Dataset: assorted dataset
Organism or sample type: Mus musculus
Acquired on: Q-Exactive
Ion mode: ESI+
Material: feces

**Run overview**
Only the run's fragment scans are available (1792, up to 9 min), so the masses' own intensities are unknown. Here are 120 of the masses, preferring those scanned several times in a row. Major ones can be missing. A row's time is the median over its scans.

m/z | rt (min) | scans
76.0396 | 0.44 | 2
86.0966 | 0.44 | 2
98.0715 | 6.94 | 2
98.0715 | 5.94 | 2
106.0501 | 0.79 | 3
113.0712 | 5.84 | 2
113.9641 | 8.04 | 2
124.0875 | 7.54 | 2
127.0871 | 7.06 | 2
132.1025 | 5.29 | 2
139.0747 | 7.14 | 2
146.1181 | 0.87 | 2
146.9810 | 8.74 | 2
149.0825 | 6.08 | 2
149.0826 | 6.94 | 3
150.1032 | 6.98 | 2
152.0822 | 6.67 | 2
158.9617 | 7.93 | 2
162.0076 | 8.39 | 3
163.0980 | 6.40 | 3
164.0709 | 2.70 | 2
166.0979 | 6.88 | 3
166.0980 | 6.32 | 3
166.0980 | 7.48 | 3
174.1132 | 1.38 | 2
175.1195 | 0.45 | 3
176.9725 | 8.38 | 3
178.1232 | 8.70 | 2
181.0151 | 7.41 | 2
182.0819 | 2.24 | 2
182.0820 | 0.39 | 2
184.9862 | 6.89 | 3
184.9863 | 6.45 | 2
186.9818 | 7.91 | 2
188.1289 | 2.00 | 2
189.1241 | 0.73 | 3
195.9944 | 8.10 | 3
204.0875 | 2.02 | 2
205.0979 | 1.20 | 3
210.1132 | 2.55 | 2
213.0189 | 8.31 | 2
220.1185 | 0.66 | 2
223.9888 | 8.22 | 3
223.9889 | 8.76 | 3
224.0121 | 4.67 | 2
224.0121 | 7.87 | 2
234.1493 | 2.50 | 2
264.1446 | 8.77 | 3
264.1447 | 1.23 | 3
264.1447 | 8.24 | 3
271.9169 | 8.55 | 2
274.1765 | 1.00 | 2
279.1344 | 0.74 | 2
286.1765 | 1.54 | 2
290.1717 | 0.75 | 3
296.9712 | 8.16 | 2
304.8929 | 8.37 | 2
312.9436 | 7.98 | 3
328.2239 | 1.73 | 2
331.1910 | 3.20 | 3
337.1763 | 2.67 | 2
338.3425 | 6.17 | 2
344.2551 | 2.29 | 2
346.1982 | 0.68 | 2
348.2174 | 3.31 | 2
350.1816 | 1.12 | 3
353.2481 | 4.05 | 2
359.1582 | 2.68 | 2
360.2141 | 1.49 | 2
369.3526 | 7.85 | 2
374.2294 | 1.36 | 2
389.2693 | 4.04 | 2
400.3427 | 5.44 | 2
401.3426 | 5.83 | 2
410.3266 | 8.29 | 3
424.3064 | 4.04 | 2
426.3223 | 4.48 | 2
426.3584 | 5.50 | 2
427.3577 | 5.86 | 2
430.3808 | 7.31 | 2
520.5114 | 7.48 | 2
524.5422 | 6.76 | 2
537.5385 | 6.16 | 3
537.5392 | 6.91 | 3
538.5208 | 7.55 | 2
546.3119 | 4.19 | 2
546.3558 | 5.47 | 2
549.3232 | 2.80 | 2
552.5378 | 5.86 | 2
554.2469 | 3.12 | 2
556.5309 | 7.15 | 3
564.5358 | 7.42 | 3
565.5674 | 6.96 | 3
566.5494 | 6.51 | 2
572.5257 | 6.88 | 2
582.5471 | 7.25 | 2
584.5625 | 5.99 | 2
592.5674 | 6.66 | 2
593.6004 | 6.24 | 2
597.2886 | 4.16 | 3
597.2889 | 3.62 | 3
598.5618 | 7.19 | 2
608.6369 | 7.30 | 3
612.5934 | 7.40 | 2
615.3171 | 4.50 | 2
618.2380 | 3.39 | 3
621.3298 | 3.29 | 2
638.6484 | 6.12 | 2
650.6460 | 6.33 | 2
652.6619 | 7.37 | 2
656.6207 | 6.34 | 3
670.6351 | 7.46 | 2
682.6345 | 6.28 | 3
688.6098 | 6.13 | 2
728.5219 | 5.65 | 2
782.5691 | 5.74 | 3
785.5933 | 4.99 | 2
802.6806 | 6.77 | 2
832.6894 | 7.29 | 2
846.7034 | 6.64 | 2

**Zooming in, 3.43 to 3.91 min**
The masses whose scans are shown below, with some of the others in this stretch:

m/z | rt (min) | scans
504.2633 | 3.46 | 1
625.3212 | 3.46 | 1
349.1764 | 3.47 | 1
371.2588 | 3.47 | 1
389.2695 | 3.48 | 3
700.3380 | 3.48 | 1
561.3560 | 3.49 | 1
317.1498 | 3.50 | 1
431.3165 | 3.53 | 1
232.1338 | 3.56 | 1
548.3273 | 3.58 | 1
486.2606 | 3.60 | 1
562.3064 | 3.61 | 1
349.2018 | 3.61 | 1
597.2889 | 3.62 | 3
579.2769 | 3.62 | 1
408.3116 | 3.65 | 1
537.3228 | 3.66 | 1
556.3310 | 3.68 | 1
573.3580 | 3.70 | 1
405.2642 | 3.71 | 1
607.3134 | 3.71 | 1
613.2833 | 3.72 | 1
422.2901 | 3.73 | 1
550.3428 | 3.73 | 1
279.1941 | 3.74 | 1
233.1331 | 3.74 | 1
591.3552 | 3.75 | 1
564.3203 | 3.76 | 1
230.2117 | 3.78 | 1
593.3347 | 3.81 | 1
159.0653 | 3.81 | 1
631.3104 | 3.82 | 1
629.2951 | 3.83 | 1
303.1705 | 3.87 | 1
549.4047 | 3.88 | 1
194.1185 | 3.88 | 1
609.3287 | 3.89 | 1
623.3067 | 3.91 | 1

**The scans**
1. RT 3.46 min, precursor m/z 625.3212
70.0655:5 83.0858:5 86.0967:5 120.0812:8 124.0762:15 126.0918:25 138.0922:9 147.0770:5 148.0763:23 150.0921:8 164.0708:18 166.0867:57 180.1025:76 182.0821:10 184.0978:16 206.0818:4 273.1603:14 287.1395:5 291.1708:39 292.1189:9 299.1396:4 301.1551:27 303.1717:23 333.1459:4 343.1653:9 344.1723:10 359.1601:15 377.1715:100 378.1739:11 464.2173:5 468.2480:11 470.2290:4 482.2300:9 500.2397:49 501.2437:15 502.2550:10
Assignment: C33H45N4O8+; most likely C33H44N4O8 as [M+H]+. No structure assigned. Estimated probability 0.95. Class: Tetrapyrroles and derivatives.
Peak formulas, by exact mass:
- 70.0655: C4H8N+
- 83.0858: C6H11+
- 86.0967: C5H12N+
- 120.0812: C8H10N+
- 124.0762: C7H10NO+
- 126.0918: C7H12NO+
- 138.0922: C8H12NO+
- 147.0770: C5H11N2O3+
- 148.0763: C9H10NO+
- 150.0921: C9H12NO+
- 164.0708: C9H10NO2+
- 166.0867: C9H12NO2+
- 180.1025: C10H14NO2+
- 182.0821: C9H12NO3+
- 184.0978: C9H14NO3+
- 206.0818: C11H12NO3+
- 273.1603: C16H21N2O2+
- 287.1395: C16H19N2O3+
- 291.1708: C16H23N2O3+
- 292.1189: C15H18NO5+
- 299.1396: C17H19N2O3+
- 301.1551: C17H21N2O3+
- 303.1717: C17H23N2O3+
- 343.1653: C19H23N2O4+
- 344.1723: C16H26NO7+
- 359.1601: C19H23N2O5+
- 377.1715: C19H25N2O6+
- 468.2480: C23H36N2O8+•
- 470.2290: C25H32N3O6+ (loss of C8H13NO2)
- 482.2300: C26H32N3O6+ (loss of C7H13NO2)
- 500.2397: C26H34N3O7+ (loss of C7H11NO)
- 502.2550: C26H36N3O7+ (loss of C7H9NO)

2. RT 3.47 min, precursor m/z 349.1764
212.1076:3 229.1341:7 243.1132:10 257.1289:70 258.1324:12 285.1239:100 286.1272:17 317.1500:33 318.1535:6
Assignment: C18H25N2O5+; most likely C18H24N2O5 as [M+H]+. No structure assigned. Estimated probability 0.93.
Peak formulas, by exact mass:
- 229.1341: C14H17N2O+ (loss of C4H8O4)
- 243.1132: C14H15N2O2+ (loss of C4H10O3)
- 257.1289: C15H17N2O2+ (loss of C3H8O3)
- 285.1239: C16H17N2O3+
- 317.1500: C17H21N2O4+ (loss of CH4O)

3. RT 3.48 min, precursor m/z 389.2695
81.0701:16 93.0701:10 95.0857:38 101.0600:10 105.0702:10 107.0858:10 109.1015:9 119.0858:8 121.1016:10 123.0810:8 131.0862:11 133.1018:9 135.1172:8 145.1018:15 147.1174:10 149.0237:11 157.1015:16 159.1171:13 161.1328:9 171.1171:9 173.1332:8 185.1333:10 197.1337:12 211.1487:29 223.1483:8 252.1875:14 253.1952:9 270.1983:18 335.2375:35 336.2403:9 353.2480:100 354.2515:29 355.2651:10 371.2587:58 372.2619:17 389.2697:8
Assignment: Composition C24H37O4+; not identified further. Estimated probability 1.00. Class: Steroids and steroid derivatives.
Peak formulas, by exact mass:
- 81.0701: C6H9+
- 93.0701: C7H9+
- 95.0857: C7H11+
- 101.0600: C5H9O2+
- 105.0702: C8H9+
- 107.0858: C8H11+
- 109.1015: C8H13+
- 119.0858: C9H11+
- 121.1016: C9H13+
- 123.0810: C8H11O+
- 131.0862: C10H11+
- 133.1018: C10H13+
- 135.1172: C10H15+
- 145.1018: C11H13+
- 147.1174: C11H15+
- 149.0237: C8H5O3+
- 157.1015: C12H13+
- 159.1171: C12H15+
- 161.1328: C12H17+
- 171.1171: C13H15+
- 173.1332: C13H17+
- 185.1333: C14H17+
- 197.1337: C15H17+ (loss of C9H20O4)
- 211.1487: C16H19+ (loss of C8H18O4)
- 252.1875: C19H24+•
- 253.1952: C19H25+ (loss of C5H12O4)
- 270.1983: C19H26O+•
- 335.2375: C24H31O+ (loss of 3 H2O)
- 353.2480: C24H33O2+ (loss of 2 H2O)
- 371.2587: C24H35O3+ (loss of H2O)
- 389.2697: C24H37O4+ precursor

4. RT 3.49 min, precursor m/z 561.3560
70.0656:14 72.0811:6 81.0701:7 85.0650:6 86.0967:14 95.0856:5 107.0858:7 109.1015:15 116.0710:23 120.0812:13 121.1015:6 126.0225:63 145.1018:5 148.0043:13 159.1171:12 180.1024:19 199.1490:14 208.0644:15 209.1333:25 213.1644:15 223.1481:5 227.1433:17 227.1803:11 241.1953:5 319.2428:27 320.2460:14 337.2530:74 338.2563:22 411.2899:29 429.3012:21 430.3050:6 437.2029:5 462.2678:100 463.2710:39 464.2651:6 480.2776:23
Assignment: C28H53N2O7S+; most likely C28H49NO7S as [M+NH4]+. No structure assigned. Estimated probability 0.72.
Peak formulas, by exact mass:
- 70.0656: C4H8N+
- 72.0811: C4H10N+
- 81.0701: C6H9+
- 85.0650: C5H9O+
- 86.0967: C5H12N+
- 95.0856: C7H11+
- 107.0858: C8H11+
- 109.1015: C8H13+
- 116.0710: C5H10NO2+
- 120.0812: C8H10N+
- 121.1015: C9H13+
- 126.0225: C2H8NO3S+
- 145.1018: C11H13+
- 159.1171: C12H15+
- 180.1024: C10H14NO2+
- 199.1490: C15H19+
- 208.0644: C7H14NO4S+
- 213.1644: C16H21+
- 227.1433: C16H19O+
- 227.1803: C17H23+
- 241.1953: C18H25+
- 319.2428: C16H35N2O2S+
- 320.2460: C19H32N2O2+•
- 337.2530: C16H37N2O3S+
- 429.3012: C27H41O4+
- 462.2678: C26H40NO4S+
- 480.2776: C26H42NO5S+

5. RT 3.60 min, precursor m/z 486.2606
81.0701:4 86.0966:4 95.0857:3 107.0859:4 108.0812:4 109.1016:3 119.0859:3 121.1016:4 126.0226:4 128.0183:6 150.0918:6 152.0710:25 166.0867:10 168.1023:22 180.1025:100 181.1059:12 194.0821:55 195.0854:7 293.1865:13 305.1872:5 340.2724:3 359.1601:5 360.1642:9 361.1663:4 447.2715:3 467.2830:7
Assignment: C26H36N3O6+; most likely C26H35N3O6 as [M+H]+. No structure assigned. Estimated probability 0.78.
Structure candidates for C26H35N3O6 [M+H]+, most likely first:
- CCC1C(=O)NC(Cc2[nH]c(Cc3[nH]c(C=O)c(C)c3CCC(=O)O)c(CCC(=O)O)c2C)C1C (in silico) 0.12
- none of these 0.88
Peak formulas, by exact mass:
- 121.1016: C9H13+
- 150.0918: C9H12NO+
- 152.0710: C8H10NO2+
- 166.0867: C9H12NO2+
- 168.1023: C9H14NO2+
- 180.1025: C10H14NO2+
- 194.0821: C10H12NO3+
- 293.1865: C16H25N2O3+ (loss of C10H11NO3)
- 305.1872: C17H25N2O3+ (loss of C9H11NO3)
- 359.1601: C19H23N2O5+ (loss of C7H13NO)
- 361.1663: C20H25O6+ (loss of C6H11N3)

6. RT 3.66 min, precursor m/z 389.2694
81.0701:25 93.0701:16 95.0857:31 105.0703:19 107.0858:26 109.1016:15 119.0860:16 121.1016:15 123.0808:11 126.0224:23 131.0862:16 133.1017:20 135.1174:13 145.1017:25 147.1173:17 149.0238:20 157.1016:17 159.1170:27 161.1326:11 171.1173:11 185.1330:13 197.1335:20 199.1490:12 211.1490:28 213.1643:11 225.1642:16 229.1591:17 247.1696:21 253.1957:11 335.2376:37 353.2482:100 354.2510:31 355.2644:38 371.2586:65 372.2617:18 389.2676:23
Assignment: Composition C24H37O4+; not identified further. Estimated probability 1.00.
Peak formulas, by exact mass:
- 81.0701: C6H9+
- 93.0701: C7H9+
- 95.0857: C7H11+
- 105.0703: C8H9+
- 107.0858: C8H11+
- 109.1016: C8H13+
- 119.0860: C9H11+
- 121.1016: C9H13+
- 123.0808: C8H11O+
- 131.0862: C10H11+
- 133.1017: C10H13+
- 135.1174: C10H15+
- 145.1017: C11H13+
- 147.1173: C11H15+
- 149.0238: C8H5O3+
- 157.1016: C12H13+
- 159.1170: C12H15+
- 161.1326: C12H17+
- 171.1173: C13H15+
- 185.1330: C14H17+
- 197.1335: C15H17+ (loss of C9H20O4)
- 199.1490: C15H19+ (loss of C9H18O4)
- 211.1490: C16H19+ (loss of C8H18O4)
- 213.1643: C16H21+ (loss of C8H16O4)
- 225.1642: C17H21+ (loss of C7H16O4)
- 229.1591: C16H21O+ (loss of C8H16O3)
- 247.1696: C16H23O2+ (loss of C8H14O2)
- 253.1957: C19H25+ (loss of C5H12O4)
- 335.2376: C24H31O+ (loss of 3 H2O)
- 353.2482: C24H33O2+ (loss of 2 H2O)
- 371.2586: C24H35O3+ (loss of H2O)
- 389.2676: C24H37O4+ precursor

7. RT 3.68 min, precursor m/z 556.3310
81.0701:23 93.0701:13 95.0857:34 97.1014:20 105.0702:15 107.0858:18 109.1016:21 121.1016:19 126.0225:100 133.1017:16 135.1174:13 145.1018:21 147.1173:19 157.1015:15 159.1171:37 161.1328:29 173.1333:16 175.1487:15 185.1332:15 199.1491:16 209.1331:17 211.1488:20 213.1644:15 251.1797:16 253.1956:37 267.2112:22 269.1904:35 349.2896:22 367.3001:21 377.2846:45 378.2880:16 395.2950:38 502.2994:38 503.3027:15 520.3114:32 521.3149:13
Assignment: C29H50NO7S+; most likely C29H49NO7S as [M+H]+. No structure assigned. Estimated probability 0.85.
Peak formulas, by exact mass:
- 81.0701: C6H9+
- 93.0701: C7H9+
- 95.0857: C7H11+
- 97.1014: C7H13+
- 105.0702: C8H9+
- 107.0858: C8H11+
- 109.1016: C8H13+
- 121.1016: C9H13+
- 126.0225: C2H8NO3S+
- 133.1017: C10H13+
- 135.1174: C10H15+
- 145.1018: C11H13+
- 147.1173: C11H15+
- 157.1015: C12H13+
- 159.1171: C12H15+
- 161.1328: C12H17+
- 173.1333: C13H17+
- 175.1487: C13H19+
- 185.1332: C14H17+
- 199.1491: C15H19+
- 209.1331: C16H17+
- 211.1488: C16H19+
- 213.1644: C16H21+
- 251.1797: C19H23+
- 253.1956: C19H25+
- 267.2112: C20H27+
- 269.1904: C19H25O+
- 349.2896: C26H37+
- 367.3001: C26H39O+
- 377.2846: C27H37O+
- 395.2950: C27H39O2+
- 502.2994: C29H44NO4S+ (loss of 3 H2O)
- 520.3114: C29H46NO5S+ (loss of 2 H2O)

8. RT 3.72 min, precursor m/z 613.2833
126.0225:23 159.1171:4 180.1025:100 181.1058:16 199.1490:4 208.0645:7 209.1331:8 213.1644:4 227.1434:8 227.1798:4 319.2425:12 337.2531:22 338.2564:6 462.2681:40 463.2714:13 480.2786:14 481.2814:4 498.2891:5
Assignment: [M+NH4]+ of C26H45NO10S2; a weak lead is 3-Sulfocholyltaurine, CC(CCC(=O)NCCS(=O)(=O)O)C1CCC2C3C(O)CC4CC(OS(=O)(=O)O)CCC4(C)C3CC(O)C12C or something close to it. Estimated probability 0.51. Class: Steroids and steroid derivatives.
Structure candidates for C26H45NO10S2 [M+NH4]+, most likely first:
- 3-Sulfocholyltaurine, CC(CCC(=O)NCCS(=O)(=O)O)C1CCC2C3C(O)CC4CC(OS(=O)(=O)O)CCC4(C)C3CC(O)C12C 0.13
- CC(CCC(=O)NCCS(=O)(=O)O)C1CCC2C3C(OS(=O)(=O)O)CC4CC(O)CCC4(C)C3CC(O)C12C 0.06
- CC(CCC(=O)NCCS(=O)(=O)O)C1CCC2C3C(OS(=O)(=O)O)C(O)C4CC(O)CCC4(C)C3CCC12C 0.04
- none of these 0.77
Peak formulas, by exact mass:
- 126.0225: C2H8NO3S+
- 180.1025: C10H14NO2+
- 208.0645: C7H14NO4S+
- 227.1434: C16H19O+

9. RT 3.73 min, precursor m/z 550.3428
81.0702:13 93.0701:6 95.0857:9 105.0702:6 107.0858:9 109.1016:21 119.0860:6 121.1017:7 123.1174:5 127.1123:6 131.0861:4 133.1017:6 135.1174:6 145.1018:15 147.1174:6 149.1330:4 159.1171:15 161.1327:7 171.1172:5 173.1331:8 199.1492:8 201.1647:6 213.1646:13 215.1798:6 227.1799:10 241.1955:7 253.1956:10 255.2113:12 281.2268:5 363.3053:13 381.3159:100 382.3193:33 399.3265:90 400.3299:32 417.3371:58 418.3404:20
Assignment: Composition C27H52NO8S+; not identified further.

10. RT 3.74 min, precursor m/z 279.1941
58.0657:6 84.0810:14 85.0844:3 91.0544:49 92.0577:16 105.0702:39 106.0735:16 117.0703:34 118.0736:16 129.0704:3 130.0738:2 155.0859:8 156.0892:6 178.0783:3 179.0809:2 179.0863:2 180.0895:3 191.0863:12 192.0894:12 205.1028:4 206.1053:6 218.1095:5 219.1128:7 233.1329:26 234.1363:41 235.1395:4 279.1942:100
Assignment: Tentative composition C20H24N+. What was isolated is the M+1 isotope of that ion. Estimated probability 0.55.

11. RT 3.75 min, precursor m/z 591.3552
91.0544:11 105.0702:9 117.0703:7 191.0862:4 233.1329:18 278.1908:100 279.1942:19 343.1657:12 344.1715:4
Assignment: Low-mass fragments fit 117.0703 C9H9+, 105.0702 C8H9+, 91.0544 C7H7+. Candidate ion formulas, none certain: C34H47N4O5+ 0.11.

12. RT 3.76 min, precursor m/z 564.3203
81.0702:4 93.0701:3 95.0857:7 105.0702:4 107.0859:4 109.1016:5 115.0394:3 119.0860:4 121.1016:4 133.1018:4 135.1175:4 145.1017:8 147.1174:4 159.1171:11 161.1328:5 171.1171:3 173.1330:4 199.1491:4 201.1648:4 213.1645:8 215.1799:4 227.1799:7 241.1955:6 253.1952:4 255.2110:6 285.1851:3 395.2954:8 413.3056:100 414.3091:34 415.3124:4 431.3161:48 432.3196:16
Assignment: C27H50NO9S+; most likely C27H46O9S as [M+NH4]+. No structure assigned.

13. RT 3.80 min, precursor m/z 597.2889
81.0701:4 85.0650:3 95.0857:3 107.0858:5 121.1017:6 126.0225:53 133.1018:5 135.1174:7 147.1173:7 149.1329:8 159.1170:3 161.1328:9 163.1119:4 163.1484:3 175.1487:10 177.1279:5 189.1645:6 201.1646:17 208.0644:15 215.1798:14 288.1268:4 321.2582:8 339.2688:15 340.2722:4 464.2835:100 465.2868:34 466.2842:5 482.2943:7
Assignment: [M+NH4]+ of C26H45NO9S2: Taurochenodeoxycholic acid 3-sulfate, CC(CCC(=O)NCCS(=O)(=O)O)C1CCC2C3C(O)CC4CC(OS(=O)(=O)O)CCC4(C)C3CCC12C, or an isomer much like it. Estimated probability 0.91.
Structure candidates for C26H45NO9S2 [M+NH4]+, most likely first:
- Taurochenodeoxycholic acid 3-sulfate, CC(CCC(=O)NCCS(=O)(=O)O)C1CCC2C3C(O)CC4CC(OS(=O)(=O)O)CCC4(C)C3CCC12C 0.38
- Taurochenodeoxycholic acid 7-sulfate, CC(CCC(=O)NCCS(=O)(=O)O)C1CCC2C3C(OS(=O)(=O)O)CC4CC(O)CCC4(C)C3CCC12C 0.12
- taurodeoxycholic acid 3-sulfate, CC(CCC(=O)NCCS(=O)(=O)O)C1CCC2C3CCC4CC(OS(=O)(=O)O)CCC4(C)C3CC(O)C12C 0.09
- none of these 0.41
Peak formulas, by exact mass:
- 81.0701: C6H9+
- 107.0858: C8H11+
- 121.1017: C9H13+
- 126.0225: C2H8NO3S+
- 133.1018: C10H13+
- 135.1174: C10H15+
- 147.1173: C11H15+
- 149.1329: C11H17+
- 161.1328: C12H17+
- 175.1487: C13H19+
- 177.1279: C12H17O+
- 189.1645: C14H21+
- 201.1646: C15H21+
- 208.0644: C7H14NO4S+
- 215.1798: C16H23+
- 288.1268: C13H22NO4S+
- 339.2688: C24H35O+
- 466.2842: C22H44NO7S+ (loss of C4H5NO2S)

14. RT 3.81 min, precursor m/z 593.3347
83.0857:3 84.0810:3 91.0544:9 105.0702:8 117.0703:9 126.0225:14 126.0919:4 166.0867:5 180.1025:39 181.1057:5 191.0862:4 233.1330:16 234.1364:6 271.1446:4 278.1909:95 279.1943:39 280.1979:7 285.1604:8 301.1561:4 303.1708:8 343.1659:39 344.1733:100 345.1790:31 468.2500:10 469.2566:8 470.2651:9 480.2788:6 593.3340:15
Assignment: Tentative composition C33H45N4O6+. This scan alone may not settle the call. Estimated probability 0.80.
Structure candidates for C33H44N4O6 [M+H]+, most likely first:
- CCC1=C(C)C(Cc2[nH]c(C=C3N=C(CC4NC(=O)C(C)C4CC)C(C)=C3CCC(=O)O)c(CCC(=O)O)c2C)NC1=O (in silico) 0.11
- none of these 0.89
Peak formulas, by exact mass:
- 91.0544: C7H7+
- 105.0702: C8H9+
- 117.0703: C9H9+
- 166.0867: C9H12NO2+
- 180.1025: C10H14NO2+
- 191.0862: C15H11+
- 233.1330: C18H17+
- 278.1909: C20H24N+
- 285.1604: C17H21N2O2+
- 301.1561: C17H21N2O3+
- 303.1708: C17H23N2O3+
- 343.1659: C19H23N2O4+
- 344.1733: C19H24N2O4+•
- 468.2500: C26H34N3O5+ (loss of C7H11NO)
- 470.2651: C26H36N3O5+ (loss of C7H9NO)
- 593.3340: C33H45N4O6+ precursor

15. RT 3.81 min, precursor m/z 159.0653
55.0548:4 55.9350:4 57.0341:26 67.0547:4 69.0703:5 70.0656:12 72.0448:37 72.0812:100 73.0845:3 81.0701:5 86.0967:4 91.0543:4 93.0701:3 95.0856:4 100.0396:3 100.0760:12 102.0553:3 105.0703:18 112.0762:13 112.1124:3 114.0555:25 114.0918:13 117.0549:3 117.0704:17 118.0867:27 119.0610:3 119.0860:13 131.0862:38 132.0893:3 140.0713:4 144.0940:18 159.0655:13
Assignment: Low-mass fragments fit 114.0555 C5H8NO2+, 105.0703 C8H9+, 57.0341 C3H5O+.

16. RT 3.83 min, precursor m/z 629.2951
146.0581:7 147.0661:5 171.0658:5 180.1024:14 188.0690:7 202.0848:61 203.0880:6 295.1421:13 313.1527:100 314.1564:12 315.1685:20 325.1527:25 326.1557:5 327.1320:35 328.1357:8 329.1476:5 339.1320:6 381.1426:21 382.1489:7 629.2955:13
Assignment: C33H42N4NaO7+; most likely C33H42N4O7 as [M+Na]+. No structure assigned. Estimated probability 0.86. Class: Tetrapyrroles and derivatives.
Peak formulas, by exact mass:
- 146.0581: C7H9NNaO+
- 171.0658: C8H11O4+
- 180.1024: C10H14NO2+
- 188.0690: C9H11NNaO2+
- 202.0848: C10H13NNaO2+
- 629.2955: C33H42N4NaO7+ precursor

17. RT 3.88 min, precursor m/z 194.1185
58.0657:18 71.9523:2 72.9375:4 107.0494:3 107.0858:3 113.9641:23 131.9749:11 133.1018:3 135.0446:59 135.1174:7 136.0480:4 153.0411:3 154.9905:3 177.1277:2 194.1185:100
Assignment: Composition C11H16NO2+; not identified further. Estimated probability 1.00.
Peak formulas, by exact mass:
- 58.0657: C3H8N+ (loss of C8H8O2)
- 107.0494: C7H7O+ (loss of C4H9NO)
- 107.0858: C8H11+ (loss of C3H5NO2)
- 133.1018: C10H13+ (loss of CH3NO2)
- 135.0446: C8H7O2+ (loss of C3H9N)
- 135.1174: C10H15+ (loss of CHNO2)
- 194.1185: C11H16NO2+ precursor

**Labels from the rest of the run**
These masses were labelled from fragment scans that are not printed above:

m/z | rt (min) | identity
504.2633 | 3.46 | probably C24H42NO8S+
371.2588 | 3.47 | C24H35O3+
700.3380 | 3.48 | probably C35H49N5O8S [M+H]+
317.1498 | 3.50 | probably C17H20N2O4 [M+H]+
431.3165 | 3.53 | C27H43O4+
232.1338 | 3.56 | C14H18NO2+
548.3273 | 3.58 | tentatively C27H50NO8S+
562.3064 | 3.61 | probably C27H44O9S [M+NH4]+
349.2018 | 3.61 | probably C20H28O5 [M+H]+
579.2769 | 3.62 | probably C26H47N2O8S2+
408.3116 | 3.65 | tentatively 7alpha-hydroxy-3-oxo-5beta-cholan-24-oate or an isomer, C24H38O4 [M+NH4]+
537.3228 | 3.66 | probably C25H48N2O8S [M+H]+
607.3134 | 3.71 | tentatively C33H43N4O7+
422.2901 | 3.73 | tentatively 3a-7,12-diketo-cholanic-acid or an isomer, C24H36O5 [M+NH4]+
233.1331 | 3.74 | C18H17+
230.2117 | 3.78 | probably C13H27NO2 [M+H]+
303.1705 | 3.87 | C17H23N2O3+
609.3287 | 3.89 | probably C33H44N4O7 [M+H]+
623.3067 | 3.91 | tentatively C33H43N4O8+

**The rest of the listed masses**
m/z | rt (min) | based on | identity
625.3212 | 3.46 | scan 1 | probably C33H44N4O8 [M+H]+
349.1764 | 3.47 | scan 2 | probably C18H24N2O5 [M+H]+
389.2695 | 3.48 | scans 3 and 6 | C24H37O4+
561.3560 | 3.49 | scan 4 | probably C28H49NO7S [M+NH4]+
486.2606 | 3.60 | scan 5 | probably C26H35N3O6 [M+H]+
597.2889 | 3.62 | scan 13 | Taurochenodeoxycholic acid 3-sulfate or an isomer, C26H45NO9S2 [M+NH4]+
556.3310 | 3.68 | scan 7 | probably C29H49NO7S [M+H]+
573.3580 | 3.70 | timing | probably [M+NH4]+ of the molecule that gives 556.3310 (C29H49NO7S)
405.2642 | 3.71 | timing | probably [M+H]+ of the molecule that gives 422.2901 (tentatively 3a-7,12-diketo-cholanic-acid or an isomer)
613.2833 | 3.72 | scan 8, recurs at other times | tentatively 3-Sulfocholyltaurine or an isomer, C26H45NO10S2 [M+NH4]+ (perhaps background, or a peak's tail)
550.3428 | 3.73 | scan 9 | probably C27H52NO8S+
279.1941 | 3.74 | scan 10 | perhaps an isotope peak of C20H24N+
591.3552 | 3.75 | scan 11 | unlabelled
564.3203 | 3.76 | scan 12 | probably C27H46O9S [M+NH4]+
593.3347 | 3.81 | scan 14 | tentatively C33H45N4O6+
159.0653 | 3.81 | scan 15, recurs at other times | unlabelled (perhaps background, or a peak's tail)
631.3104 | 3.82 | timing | probably [M+Na]+ of the molecule that gives 609.3287 (C33H44N4O7)
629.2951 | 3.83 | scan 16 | probably C33H42N4O7 [M+Na]+
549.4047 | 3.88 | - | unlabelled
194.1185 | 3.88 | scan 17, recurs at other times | C11H16NO2+ (perhaps background, or a peak's tail)

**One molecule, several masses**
- At 3.68 min, 2 masses probably come from one molecule, C29H49NO7S: 556.3310 [M+H]+ and 573.3580 [M+NH4]+.
- At 3.73 min, 2 masses probably come from one molecule, tentatively 3a-7,12-diketo-cholanic-acid or an isomer (C24H36O5): 422.2901 [M+NH4]+ and 405.2642 [M+H]+.
- At 3.89 min, 2 masses probably come from one molecule, C33H44N4O7: 609.3287 [M+H]+ and 631.3104 [M+Na]+.